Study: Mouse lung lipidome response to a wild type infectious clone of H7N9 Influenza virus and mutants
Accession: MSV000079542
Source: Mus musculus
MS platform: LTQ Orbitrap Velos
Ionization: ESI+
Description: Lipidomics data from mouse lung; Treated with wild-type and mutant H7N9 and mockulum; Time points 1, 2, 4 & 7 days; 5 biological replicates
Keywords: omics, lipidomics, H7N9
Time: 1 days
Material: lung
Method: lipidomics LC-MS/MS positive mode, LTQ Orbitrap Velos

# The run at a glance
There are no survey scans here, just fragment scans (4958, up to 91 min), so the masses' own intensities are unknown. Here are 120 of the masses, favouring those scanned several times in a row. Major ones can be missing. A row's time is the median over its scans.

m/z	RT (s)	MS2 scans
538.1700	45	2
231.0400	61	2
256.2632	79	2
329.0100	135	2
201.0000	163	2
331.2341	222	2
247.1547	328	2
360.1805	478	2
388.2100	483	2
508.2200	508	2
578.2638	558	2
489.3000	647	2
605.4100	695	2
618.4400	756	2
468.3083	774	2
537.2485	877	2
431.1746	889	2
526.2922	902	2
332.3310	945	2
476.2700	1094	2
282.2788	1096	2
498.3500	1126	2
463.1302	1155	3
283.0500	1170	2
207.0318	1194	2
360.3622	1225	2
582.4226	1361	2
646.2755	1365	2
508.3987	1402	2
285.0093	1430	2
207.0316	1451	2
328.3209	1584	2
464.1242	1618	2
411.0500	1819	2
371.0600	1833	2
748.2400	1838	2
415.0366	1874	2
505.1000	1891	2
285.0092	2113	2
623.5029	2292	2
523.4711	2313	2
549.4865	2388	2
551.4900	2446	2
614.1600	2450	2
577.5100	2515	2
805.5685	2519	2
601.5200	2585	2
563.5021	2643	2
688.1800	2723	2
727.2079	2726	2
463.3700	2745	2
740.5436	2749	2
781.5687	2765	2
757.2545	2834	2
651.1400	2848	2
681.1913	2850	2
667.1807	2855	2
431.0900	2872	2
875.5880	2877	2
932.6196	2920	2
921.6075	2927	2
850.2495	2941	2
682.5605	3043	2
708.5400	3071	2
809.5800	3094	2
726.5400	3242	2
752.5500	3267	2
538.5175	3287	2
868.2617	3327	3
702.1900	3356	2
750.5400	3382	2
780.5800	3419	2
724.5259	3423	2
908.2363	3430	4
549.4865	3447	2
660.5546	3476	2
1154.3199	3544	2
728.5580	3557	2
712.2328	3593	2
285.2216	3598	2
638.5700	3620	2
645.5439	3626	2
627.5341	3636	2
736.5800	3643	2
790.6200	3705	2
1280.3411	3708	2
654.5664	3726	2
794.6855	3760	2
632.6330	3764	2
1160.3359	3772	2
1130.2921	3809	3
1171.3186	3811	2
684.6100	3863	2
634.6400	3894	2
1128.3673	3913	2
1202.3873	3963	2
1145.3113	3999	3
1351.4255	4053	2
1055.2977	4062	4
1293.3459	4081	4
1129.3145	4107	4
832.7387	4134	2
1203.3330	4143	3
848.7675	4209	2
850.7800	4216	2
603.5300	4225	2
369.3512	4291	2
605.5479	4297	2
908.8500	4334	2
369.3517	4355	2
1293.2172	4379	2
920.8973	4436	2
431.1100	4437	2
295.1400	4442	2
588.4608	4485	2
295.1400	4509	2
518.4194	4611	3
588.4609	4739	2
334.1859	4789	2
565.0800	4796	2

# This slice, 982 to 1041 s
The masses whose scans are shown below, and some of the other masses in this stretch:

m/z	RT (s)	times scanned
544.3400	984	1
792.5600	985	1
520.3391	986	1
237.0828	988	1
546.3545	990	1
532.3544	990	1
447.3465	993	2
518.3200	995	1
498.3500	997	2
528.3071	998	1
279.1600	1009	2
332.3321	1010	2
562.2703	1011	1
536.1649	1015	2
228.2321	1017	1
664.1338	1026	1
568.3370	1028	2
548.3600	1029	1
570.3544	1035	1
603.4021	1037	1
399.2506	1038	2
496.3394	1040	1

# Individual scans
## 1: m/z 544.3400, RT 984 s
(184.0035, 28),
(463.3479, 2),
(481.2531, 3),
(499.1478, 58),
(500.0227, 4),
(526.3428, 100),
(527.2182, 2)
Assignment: Best ion formula, uncertain: C28H51NO7P+. This scan alone may not settle the call. Some main peaks are unassigned, so the spectrum may be mixed.

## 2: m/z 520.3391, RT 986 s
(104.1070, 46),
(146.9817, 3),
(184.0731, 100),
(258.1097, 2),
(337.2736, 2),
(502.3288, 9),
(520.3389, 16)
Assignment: Likely formula C26H50NO7P ([M+H]+, ion C26H51NO7P+). (p = 0.97).
Fragment ions:
  520.3389 = C26H51NO7P+ precursor
  502.3288 = C26H49NO6P+ (loss of H2O)
  184.0731 = C5H15NO4P+
  104.1070 = C5H14NO+

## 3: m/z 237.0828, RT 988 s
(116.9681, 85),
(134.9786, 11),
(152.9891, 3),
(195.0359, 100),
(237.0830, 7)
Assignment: Reads as inorganic or metal-containing ion. (p = 0.93)

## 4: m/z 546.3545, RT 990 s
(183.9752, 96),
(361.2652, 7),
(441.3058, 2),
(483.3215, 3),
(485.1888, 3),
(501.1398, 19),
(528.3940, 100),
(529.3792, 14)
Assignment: Composition C28H53NO7P+; not identified further. This scan alone may not settle the call. Some main peaks are unassigned, so the spectrum may be mixed.

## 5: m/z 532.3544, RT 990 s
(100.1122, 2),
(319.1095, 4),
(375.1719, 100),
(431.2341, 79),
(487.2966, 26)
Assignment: Losses from the precursor: C2H7N to 487.2966. Ranked ion formulas (unconfirmed): C31H51NO4P+ 0.28.

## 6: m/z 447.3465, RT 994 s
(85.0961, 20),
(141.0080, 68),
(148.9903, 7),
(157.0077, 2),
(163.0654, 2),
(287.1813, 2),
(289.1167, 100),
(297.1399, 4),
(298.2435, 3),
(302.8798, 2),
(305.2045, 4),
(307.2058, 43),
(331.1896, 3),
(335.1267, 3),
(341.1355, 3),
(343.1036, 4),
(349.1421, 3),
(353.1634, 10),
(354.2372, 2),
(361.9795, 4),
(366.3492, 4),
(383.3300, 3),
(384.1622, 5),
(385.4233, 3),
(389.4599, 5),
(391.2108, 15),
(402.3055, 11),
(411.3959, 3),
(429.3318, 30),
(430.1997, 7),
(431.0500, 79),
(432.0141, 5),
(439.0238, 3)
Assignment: Best ion formula, uncertain: C28H47O4+. Some main peaks are unassigned, so the spectrum may be mixed.

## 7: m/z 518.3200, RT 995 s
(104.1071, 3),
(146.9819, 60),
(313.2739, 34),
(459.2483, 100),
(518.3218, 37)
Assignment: Likely formula C24H50NO7P ([M+Na]+, ion C24H50NNaO7P+). (p = 1.00). Likely class: Glycerophospholipids.
Fragment ions:
  518.3218 = C24H50NNaO7P+ precursor
  459.2483 = C21H41NaO7P+ (loss of C3H9N)
  313.2739 = C19H37O3+
  146.9819 = C2H5NaO4P+

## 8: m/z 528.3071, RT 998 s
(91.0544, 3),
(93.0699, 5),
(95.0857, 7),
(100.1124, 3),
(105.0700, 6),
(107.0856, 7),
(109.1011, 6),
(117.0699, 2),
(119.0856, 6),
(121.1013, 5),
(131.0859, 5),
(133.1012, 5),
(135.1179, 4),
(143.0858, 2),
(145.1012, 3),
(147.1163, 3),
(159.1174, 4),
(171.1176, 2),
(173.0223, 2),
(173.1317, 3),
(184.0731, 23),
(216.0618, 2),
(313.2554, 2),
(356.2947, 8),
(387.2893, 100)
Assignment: Composition C27H47NO7P+; not identified further. (p = 1.00). Likely class: Glycerophospholipids.
Fragment ions:
  387.2893 = C25H39O3+
  356.2947 = C24H38NO+
  184.0731 = C5H15NO4P+
  159.1174 = C12H15+
  133.1012 = C10H13+
  131.0859 = C10H11+
  121.1013 = C9H13+
  119.0856 = C9H11+
  109.1011 = C8H13+
  107.0856 = C8H11+
  105.0700 = C8H9+
  95.0857 = C7H11+
  93.0699 = C7H9+

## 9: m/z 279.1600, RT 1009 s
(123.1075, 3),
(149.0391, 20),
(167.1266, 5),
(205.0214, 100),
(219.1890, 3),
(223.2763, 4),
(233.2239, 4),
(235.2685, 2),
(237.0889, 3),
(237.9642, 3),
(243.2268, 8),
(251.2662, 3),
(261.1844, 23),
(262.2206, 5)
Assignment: Best ion formula, uncertain: C16H23O4+. This scan alone may not settle the call. Some main peaks are unassigned, so the spectrum may be mixed.

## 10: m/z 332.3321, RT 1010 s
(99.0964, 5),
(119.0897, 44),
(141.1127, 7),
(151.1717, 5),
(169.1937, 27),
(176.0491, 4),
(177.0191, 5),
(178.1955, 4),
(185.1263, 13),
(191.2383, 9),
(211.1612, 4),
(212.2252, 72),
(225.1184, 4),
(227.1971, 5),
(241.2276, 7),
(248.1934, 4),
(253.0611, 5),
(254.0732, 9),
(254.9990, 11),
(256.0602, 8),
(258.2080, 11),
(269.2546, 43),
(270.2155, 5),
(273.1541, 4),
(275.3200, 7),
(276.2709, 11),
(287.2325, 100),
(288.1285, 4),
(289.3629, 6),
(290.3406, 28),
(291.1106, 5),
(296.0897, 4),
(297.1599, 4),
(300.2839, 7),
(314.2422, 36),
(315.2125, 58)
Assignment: Best ion formula, uncertain: C23H42N+. This scan alone may not settle the call. Some main peaks are unassigned, so the spectrum may be mixed.

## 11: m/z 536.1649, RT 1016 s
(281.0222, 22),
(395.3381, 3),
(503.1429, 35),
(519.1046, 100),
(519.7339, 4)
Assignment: Reads as siloxane background ion. This scan alone may not settle the call. (p = 0.93)

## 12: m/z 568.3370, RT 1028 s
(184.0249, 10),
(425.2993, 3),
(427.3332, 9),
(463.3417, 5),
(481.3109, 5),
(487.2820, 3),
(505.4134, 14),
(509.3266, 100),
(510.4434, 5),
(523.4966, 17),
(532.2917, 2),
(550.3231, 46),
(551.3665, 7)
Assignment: Likely formula C28H52NO7P ([M+Na]+, ion C28H52NNaO7P+). (p = 0.72) Likely class: Glycerophospholipids. This scan alone may not settle the call.

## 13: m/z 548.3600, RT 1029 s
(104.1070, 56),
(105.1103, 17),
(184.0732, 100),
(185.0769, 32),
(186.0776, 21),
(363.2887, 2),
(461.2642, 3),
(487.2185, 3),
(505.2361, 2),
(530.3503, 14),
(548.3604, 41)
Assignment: Tentatively the lipid LPC 20:3 (C28H52NO7P, [M+H]+). The selected precursor is its M+2 isotope peak. (p = 0.59)

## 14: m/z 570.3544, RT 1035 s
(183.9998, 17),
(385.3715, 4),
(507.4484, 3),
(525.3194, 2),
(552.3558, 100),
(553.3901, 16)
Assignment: Composition C30H53NO7P+; not identified further. This scan alone may not settle the call. Some main peaks are unassigned, so the spectrum may be mixed.

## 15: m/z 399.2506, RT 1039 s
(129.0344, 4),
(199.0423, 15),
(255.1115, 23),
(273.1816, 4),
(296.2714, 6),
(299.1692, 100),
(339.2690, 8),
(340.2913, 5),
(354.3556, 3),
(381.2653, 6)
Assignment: Composition C18H40O7P+; not identified further. This scan alone may not settle the call. Some main peaks are unassigned, so the spectrum may be mixed.

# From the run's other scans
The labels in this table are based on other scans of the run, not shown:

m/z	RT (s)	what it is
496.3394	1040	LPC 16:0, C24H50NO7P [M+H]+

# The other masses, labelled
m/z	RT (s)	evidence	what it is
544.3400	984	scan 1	tentatively C28H51NO7P+ (the spectrum may be mixed)
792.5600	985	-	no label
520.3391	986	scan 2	probably C26H50NO7P [M+H]+
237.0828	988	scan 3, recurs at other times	probably an inorganic or metal-containing ion (perhaps background, or a peak's tail)
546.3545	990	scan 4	probably C28H53NO7P+ (the spectrum may be mixed)
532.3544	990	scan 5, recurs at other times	no label (perhaps background, or a peak's tail)
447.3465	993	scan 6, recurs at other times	tentatively C28H47O4+ (the spectrum may be mixed) (perhaps background, or a peak's tail)
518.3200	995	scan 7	probably C24H50NO7P [M+Na]+
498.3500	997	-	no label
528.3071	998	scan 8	C27H47NO7P+
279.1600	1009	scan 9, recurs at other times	tentatively C16H23O4+ (the spectrum may be mixed) (perhaps background, or a peak's tail)
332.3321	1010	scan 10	tentatively C23H42N+ (the spectrum may be mixed)
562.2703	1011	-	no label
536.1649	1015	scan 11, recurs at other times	probably a siloxane background ion (perhaps background, or a peak's tail)
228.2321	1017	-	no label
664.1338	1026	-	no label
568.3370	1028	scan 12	probably C28H52NO7P [M+Na]+
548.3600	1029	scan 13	perhaps an isotope peak of C28H53NO7P+
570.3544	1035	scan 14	probably C30H53NO7P+ (the spectrum may be mixed)
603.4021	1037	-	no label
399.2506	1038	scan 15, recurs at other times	probably C18H40O7P+ (the spectrum may be mixed) (perhaps background, or a peak's tail)